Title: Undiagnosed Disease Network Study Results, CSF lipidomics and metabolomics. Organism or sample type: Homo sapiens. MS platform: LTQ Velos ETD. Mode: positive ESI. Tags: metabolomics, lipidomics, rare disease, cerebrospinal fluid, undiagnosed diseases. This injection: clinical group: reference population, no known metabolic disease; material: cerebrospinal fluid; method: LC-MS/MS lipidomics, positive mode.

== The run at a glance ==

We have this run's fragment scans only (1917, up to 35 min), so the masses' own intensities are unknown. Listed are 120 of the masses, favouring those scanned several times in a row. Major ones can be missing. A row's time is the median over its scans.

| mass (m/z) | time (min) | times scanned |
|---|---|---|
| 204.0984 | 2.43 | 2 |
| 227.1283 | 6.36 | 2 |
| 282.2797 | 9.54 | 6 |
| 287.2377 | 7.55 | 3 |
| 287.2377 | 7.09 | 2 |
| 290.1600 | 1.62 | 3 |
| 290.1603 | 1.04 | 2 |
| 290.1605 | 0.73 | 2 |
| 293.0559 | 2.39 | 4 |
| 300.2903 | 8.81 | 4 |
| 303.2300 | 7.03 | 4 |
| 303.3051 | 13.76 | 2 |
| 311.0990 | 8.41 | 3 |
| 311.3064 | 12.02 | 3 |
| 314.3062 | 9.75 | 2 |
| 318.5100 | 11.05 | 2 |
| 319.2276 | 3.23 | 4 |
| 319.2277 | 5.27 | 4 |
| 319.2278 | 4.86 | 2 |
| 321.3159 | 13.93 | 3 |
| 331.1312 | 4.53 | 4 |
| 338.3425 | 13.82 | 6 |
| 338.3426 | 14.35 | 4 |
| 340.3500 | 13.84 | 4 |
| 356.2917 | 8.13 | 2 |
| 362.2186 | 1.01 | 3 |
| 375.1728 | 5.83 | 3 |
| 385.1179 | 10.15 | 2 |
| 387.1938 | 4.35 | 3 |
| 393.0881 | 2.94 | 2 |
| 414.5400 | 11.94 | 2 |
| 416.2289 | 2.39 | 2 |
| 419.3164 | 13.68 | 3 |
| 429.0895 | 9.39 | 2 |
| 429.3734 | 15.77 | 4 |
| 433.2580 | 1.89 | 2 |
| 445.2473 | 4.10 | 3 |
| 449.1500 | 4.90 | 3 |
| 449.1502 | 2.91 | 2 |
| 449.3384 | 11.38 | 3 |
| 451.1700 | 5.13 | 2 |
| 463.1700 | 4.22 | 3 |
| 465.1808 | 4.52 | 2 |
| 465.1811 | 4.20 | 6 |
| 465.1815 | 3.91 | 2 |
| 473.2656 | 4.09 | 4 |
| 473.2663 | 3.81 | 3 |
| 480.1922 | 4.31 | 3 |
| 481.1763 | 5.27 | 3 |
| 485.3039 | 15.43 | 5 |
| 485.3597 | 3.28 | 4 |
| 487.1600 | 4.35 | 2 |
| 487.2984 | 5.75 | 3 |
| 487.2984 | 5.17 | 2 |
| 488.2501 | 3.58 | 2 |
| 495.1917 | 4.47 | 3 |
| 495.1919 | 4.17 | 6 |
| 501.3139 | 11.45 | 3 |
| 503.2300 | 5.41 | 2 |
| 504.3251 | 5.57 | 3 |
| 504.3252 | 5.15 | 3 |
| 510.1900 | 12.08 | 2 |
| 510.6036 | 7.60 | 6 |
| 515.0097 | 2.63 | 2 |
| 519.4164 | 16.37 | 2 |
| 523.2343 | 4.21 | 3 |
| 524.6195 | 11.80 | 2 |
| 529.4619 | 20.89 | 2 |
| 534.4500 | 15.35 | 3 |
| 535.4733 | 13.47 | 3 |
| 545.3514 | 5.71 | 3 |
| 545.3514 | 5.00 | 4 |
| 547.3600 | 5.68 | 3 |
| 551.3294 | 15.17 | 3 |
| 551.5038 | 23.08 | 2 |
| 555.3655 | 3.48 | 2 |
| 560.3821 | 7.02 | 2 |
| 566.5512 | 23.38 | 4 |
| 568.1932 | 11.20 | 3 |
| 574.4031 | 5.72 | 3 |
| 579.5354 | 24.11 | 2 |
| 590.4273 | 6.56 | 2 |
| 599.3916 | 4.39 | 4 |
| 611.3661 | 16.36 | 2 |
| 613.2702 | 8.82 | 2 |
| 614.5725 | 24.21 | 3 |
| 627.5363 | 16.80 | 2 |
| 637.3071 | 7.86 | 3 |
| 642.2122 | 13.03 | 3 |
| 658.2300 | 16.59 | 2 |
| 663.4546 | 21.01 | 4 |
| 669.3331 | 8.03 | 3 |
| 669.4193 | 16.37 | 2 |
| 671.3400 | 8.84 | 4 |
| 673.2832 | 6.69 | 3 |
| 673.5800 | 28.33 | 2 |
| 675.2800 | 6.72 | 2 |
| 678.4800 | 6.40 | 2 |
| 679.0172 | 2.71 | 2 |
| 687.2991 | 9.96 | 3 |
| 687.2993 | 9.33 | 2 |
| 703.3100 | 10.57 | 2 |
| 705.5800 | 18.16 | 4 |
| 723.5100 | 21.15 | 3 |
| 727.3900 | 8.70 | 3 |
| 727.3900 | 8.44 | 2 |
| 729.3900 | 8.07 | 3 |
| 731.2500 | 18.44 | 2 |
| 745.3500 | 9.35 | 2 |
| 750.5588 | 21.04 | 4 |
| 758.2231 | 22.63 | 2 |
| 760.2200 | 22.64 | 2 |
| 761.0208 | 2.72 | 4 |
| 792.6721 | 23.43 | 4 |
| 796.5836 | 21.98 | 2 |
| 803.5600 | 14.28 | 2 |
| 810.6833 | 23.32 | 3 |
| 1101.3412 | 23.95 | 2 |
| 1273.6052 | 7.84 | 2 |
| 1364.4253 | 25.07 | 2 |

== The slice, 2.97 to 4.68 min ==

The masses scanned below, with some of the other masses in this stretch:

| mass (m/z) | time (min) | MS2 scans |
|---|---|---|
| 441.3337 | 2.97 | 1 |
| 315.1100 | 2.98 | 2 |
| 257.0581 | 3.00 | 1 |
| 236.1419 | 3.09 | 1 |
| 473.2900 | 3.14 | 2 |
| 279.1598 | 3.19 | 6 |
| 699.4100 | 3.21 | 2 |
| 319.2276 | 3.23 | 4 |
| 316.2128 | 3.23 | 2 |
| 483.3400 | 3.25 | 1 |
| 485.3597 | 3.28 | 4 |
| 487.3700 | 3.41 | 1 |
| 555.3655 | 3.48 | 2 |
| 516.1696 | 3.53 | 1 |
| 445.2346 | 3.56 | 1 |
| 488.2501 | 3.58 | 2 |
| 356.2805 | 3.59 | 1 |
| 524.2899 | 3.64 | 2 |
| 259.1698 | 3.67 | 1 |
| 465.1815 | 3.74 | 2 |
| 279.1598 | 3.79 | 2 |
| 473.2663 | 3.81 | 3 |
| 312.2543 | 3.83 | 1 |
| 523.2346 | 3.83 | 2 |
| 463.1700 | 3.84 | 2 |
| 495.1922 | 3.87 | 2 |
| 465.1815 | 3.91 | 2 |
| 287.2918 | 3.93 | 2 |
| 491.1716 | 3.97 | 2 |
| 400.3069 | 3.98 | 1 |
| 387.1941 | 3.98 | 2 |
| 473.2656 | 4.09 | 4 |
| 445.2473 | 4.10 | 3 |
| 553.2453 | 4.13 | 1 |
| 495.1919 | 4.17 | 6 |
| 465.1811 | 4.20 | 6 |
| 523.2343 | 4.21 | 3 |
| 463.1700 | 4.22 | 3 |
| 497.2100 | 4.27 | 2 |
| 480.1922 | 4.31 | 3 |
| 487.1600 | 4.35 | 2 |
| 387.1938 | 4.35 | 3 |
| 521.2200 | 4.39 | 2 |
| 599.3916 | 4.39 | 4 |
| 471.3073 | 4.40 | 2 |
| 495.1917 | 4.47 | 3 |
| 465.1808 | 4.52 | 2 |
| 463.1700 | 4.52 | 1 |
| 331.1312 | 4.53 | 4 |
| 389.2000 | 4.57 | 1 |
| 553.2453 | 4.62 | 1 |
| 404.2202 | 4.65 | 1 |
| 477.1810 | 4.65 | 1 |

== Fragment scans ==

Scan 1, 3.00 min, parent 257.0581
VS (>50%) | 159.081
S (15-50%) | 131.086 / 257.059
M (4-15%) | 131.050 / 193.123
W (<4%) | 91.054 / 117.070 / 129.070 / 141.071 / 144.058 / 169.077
Ranked ion formulas (unconfirmed): C11H14O5P+, score 0.47; C12H14ClO4+, score 0.24. Precursor loses H3PO4 to 159.081. By mass alone: 131.086 C10H11+.

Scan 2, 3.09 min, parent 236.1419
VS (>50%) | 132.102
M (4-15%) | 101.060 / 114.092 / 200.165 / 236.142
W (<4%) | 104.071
Precursor loses HCl to 200.165. By mass alone: 132.102 C6H14NO2+, 114.092 C6H12NO+, 101.060 C5H9O2+.

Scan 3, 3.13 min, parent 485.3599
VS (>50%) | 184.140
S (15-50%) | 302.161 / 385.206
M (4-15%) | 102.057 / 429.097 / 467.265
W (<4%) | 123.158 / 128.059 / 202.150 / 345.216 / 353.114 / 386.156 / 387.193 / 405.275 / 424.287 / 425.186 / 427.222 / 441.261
Composition C26H49N2O6+; not identified further. This scan alone may not settle the call. Some main peaks are unassigned, so the spectrum may be mixed.

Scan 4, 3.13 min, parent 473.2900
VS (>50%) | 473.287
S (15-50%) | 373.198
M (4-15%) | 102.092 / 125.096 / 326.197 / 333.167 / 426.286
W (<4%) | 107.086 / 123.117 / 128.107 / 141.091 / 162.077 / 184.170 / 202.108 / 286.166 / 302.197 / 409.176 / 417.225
By mass alone: 162.077 C6H12NO4+, 125.096 C8H13O+, 102.092 C5H12NO+.

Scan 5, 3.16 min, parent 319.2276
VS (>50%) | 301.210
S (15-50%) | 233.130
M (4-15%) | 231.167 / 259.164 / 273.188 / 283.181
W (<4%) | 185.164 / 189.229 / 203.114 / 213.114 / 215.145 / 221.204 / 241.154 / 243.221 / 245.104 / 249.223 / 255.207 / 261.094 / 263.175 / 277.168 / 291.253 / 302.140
Composition C20H31O3+; not identified further. This scan alone may not settle the call. Some main peaks are unassigned, so the spectrum may be mixed.

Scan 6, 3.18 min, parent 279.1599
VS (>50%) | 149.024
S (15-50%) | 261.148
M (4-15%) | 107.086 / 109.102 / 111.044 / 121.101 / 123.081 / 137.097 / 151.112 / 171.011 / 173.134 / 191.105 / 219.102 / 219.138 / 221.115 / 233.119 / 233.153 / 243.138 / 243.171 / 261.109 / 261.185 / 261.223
Ion C16H23O4+, likely [M+H]+ of C16H22O4; structure open. Likely class: Benzene and substituted derivatives.
Peak formulas, by exact mass: m/z 107.086 C8H11+; m/z 109.102 C8H13+; m/z 111.044 C6H7O2+; m/z 121.101 C9H13+; m/z 123.081 C8H11O+; m/z 137.097 C9H13O+; m/z 149.024 C8H5O3+; m/z 151.112 C10H15O+; m/z 173.134 C13H17+; m/z 219.102 C13H15O3+; m/z 219.138 C14H19O2+; m/z 233.153 C15H21O2+; m/z 243.138 C16H19O2+

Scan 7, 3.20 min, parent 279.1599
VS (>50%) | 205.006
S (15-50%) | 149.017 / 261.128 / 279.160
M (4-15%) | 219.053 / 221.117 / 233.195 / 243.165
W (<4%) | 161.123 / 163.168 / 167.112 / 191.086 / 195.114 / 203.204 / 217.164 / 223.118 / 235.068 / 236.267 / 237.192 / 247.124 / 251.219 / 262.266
Composition C16H23O4+; not identified further. This scan alone may not settle the call. Some main peaks are unassigned, so the spectrum may be mixed.

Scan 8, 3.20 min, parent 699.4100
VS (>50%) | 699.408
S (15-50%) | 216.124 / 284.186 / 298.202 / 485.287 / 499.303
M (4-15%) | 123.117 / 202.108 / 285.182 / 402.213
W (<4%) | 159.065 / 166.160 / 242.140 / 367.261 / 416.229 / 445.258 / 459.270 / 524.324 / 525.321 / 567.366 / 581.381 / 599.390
By mass alone: 166.160 C11H20N+, 123.117 C9H15+.

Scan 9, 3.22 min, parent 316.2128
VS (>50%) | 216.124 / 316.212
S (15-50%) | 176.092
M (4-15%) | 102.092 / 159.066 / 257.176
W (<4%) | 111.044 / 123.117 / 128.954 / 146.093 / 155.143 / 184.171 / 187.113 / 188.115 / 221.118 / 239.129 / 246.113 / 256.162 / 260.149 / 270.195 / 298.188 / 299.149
Ion C16H30NO5+, likely [M+H]+ of C16H29NO5; structure open.
Peak formulas, by exact mass: m/z 102.092 C5H12NO+; m/z 123.117 C9H15+; m/z 159.066 C7H11O4+; m/z 176.092 C7H14NO4+; m/z 187.113 C13H15O+; m/z 216.124 C10H18NO4+; m/z 221.118 C13H17O3+; m/z 257.176 C14H25O4+; m/z 316.212 C16H30NO5+ precursor
Structure candidates for C16H29NO5 [M+H]+, most likely first: COC(=O)CCC(=O)OCCN1C(C)(C)CC(O)CC1(C)C: 37%; C=C(CC(=O)OC)OOCCN1C(C)(C)CC(O)CC1(C)C: 17%; none of these: 46%

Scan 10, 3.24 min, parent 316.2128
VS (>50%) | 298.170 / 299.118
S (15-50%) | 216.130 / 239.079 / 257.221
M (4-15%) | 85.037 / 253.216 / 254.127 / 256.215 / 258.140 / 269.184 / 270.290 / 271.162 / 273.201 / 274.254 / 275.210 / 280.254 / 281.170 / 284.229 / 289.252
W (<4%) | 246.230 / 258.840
Best ion formula, uncertain: C16H30NO5+. This scan alone may not settle the call. Some main peaks are unassigned, so the spectrum may be mixed.

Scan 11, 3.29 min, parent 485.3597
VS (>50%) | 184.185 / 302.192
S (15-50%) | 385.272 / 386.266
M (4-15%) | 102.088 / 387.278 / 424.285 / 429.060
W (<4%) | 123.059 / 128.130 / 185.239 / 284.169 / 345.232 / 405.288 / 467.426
Composition C26H49N2O6+; not identified further. This scan alone may not settle the call. Some main peaks are unassigned, so the spectrum may be mixed.

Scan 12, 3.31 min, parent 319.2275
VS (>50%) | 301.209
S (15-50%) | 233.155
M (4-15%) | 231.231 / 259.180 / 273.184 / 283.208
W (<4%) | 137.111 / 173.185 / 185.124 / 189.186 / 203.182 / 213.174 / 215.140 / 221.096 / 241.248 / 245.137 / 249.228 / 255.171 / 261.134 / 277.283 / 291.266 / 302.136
Composition C20H31O3+; not identified further. Some main peaks are unassigned, so the spectrum may be mixed.

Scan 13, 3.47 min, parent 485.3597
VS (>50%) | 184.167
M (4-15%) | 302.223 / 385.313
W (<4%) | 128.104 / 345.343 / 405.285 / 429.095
Best ion formula, uncertain: C26H49N2O6+. This scan alone may not settle the call. Some main peaks are unassigned, so the spectrum may be mixed.

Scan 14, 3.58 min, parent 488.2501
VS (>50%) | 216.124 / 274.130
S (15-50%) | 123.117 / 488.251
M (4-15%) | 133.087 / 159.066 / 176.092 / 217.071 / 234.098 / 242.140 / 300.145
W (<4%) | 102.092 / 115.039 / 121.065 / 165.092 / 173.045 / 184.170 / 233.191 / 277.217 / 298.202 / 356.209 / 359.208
Best ion formula, uncertain: C23H38NO10+.
Peak formulas, by exact mass: m/z 123.117 C9H15+; m/z 133.087 C6H13O3+; m/z 159.066 C7H11O4+; m/z 176.092 C7H14NO4+; m/z 216.124 C10H18NO4+; m/z 217.071 C9H13O6+; m/z 234.098 C9H16NO6+; m/z 242.140 C12H20NO4+; m/z 274.130 C12H20NO6+; m/z 300.145 C14H22NO6+; m/z 488.251 C23H38NO10+ precursor

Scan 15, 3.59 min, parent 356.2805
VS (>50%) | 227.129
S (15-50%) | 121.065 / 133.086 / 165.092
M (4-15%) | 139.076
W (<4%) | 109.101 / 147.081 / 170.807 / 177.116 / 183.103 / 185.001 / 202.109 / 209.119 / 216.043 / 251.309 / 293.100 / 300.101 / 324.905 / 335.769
Tentatively CC(C)(C)CC(C)(C)c1ccc(OCCOCCOCCO)cc1 or a related isomer (C20H34O4, [M+NH4]+).
Peak formulas, by exact mass: m/z 121.065 C8H9O+; m/z 139.076 C8H11O2+; m/z 165.092 C10H13O2+; m/z 227.129 C12H19O4+
Structure candidates for C20H34O4 [M+NH4]+, most likely first: CC(C)(C)CC(C)(C)c1ccc(OCCOCCOCCO)cc1: 38%; CCCCCC(C)(C)c1ccc(OCCOCCOCCO)cc1: 6%; none of these: 56%

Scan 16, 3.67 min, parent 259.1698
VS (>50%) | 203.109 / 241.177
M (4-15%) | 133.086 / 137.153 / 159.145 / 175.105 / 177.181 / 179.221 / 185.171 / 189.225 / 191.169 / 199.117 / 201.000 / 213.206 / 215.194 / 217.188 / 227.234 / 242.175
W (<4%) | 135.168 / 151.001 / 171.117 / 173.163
Composition C17H23O2+; not identified further. This scan alone may not settle the call.

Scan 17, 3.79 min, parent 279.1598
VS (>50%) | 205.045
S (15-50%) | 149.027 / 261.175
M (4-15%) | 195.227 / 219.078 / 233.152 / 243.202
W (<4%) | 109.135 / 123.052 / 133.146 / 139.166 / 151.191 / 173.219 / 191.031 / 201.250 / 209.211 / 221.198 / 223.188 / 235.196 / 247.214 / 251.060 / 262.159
Composition C16H23O4+; not identified further. This scan alone may not settle the call. Some main peaks are unassigned, so the spectrum may be mixed.

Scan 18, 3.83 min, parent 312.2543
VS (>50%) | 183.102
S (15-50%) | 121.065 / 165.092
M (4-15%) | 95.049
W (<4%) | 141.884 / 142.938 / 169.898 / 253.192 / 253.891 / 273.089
Tentatively NP-40, CC(C)(C)CC(C)(C)c1ccc(OCCOCCO)cc1 or a related isomer (C18H30O3, [M+NH4]+).
Peak formulas, by exact mass: m/z 95.049 C6H7O+; m/z 121.065 C8H9O+; m/z 165.092 C10H13O2+; m/z 183.102 C10H15O3+
Structure candidates for C18H30O3 [M+NH4]+, most likely first: NP-40, CC(C)(C)CC(C)(C)c1ccc(OCCOCCO)cc1: 44%; none of these: 56%

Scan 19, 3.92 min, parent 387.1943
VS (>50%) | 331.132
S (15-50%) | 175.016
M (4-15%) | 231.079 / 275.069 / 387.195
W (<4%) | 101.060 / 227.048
Ranked ion formulas (unconfirmed): C19H32O6P+, score 0.14. Precursor loses C4H8 to 331.132.

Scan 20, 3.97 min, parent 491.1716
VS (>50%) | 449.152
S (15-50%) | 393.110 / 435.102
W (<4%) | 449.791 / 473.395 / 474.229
Ranked ion formulas (unconfirmed): C24H26F3N4O2S+, score 0.15.

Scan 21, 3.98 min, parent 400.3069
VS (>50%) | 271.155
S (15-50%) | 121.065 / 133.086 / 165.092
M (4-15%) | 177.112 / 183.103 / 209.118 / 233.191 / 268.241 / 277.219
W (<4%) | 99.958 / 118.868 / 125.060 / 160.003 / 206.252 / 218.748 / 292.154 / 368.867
Tentatively Triton X-45(n=4), CC(C)(C)CC(C)(C)c1ccc(OCCOCCOCCOCCO)cc1 or a related isomer (C22H38O5, [M+NH4]+).
Peak formulas, by exact mass: m/z 121.065 C8H9O+; m/z 165.092 C10H13O2+; m/z 183.103 C10H15O3+; m/z 209.118 C12H17O3+; m/z 271.155 C14H23O5+
Structure candidates for C22H38O5 [M+NH4]+, most likely first: Triton X-45(n=4), CC(C)(C)CC(C)(C)c1ccc(OCCOCCOCCOCCO)cc1: 43%; CCCCCC(C)(C)c1ccc(OCCOCCOCCOCCO)cc1: 4%; none of these: 53%

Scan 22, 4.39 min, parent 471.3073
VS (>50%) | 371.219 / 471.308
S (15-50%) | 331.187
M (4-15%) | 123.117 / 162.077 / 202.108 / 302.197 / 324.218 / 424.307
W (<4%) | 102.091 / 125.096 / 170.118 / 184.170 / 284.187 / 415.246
Best ion formula, uncertain: C24H43N2O7+.
Peak formulas, by exact mass: m/z 123.117 C9H15+; m/z 162.077 C6H12NO4+; m/z 184.170 C11H22NO+; m/z 202.108 C9H16NO4+; m/z 284.187 C15H26NO4+; m/z 302.197 C15H28NO5+; m/z 324.218 C18H30NO4+; m/z 331.187 C15H27N2O6+; m/z 371.219 C18H31N2O6+; m/z 471.308 C24H43N2O7+ precursor

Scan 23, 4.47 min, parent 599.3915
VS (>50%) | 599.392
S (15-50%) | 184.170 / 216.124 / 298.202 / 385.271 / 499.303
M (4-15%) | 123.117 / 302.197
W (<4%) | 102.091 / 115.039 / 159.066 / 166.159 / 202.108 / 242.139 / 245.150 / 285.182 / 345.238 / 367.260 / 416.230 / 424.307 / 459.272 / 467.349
Ranked ion formulas (unconfirmed): C31H55N2O9+, score 0.70. Under C31H55N2O9+: fragment formulas: 499.303 C25H43N2O8+, 467.349 C26H47N2O5+, 459.272 C22H39N2O8+, 385.271 C20H37N2O5+, 302.197 C15H28NO5+, 298.202 C16H28NO4+, 285.182 C14H25N2O4+, 242.139 C12H20NO4+, 216.124 C10H18NO4+, 184.170 C11H22NO+, 166.159 C11H20N+, 123.117 C9H15+, 102.091 C5H12NO+.

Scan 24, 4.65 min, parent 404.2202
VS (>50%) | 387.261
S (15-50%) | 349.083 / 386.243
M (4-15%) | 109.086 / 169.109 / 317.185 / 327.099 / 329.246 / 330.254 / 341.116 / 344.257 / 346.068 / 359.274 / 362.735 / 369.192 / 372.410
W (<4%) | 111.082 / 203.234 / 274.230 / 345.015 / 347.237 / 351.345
Best ion formula, uncertain: C22H26N7O+. This scan alone may not settle the call. Some main peaks are unassigned, so the spectrum may be mixed.

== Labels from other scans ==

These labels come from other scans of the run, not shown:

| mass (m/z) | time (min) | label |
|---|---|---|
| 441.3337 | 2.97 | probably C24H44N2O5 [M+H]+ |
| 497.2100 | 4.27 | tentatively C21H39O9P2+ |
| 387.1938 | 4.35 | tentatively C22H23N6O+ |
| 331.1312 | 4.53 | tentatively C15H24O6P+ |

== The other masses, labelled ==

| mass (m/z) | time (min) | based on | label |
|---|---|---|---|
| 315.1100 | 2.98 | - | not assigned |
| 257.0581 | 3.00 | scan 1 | not assigned |
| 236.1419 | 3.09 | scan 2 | not assigned |
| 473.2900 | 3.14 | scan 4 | not assigned |
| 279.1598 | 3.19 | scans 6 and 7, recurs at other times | probably C16H22O4 [M+H]+ (perhaps background, or a peak's tail) |
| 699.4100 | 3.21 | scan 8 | not assigned |
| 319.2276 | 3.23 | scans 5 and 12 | probably C20H31O3+ (the spectrum may be mixed) |
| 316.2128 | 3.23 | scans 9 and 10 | probably C16H29NO5 [M+H]+ |
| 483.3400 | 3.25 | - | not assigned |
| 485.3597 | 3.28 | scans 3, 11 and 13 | probably C26H49N2O6+ (the spectrum may be mixed) |
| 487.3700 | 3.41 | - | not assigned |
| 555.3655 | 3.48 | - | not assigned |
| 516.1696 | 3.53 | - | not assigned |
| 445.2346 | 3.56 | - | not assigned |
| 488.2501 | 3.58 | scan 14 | tentatively C23H38NO10+ |
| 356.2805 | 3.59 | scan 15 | tentatively CC(C)(C)CC(C)(C)c1ccc(OCCOCCOCCO)cc1 or an isomer, C20H34O4 [M+NH4]+, usually a lab contaminant |
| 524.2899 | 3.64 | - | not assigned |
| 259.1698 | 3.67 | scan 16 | probably C17H23O2+ |
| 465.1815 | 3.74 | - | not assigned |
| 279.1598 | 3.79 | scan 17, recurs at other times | probably C16H23O4+ (the spectrum may be mixed) (perhaps background, or a peak's tail) |
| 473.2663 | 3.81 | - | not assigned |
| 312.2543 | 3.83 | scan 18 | tentatively NP-40 or an isomer, C18H30O3 [M+NH4]+, usually a lab contaminant |
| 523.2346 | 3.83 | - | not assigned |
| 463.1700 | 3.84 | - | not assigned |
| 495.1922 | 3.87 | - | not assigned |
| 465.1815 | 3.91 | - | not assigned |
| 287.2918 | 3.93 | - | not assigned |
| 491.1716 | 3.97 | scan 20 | not assigned |
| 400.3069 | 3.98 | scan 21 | tentatively Triton X-45(n=4) or an isomer, C22H38O5 [M+NH4]+, usually a lab contaminant |
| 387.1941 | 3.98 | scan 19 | not assigned |
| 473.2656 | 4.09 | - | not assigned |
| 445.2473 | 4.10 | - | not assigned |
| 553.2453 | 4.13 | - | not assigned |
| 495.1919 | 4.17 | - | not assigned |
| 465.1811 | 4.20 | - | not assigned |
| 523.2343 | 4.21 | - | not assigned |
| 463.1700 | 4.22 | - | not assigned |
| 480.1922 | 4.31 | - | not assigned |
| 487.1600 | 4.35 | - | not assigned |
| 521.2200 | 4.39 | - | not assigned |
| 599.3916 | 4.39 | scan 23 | not assigned |
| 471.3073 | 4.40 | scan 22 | tentatively C24H43N2O7+ |
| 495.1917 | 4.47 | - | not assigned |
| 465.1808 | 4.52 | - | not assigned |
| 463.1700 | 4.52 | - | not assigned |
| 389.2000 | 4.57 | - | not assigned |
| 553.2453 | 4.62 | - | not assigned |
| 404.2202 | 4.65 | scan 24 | tentatively C22H26N7O+ (the spectrum may be mixed) |
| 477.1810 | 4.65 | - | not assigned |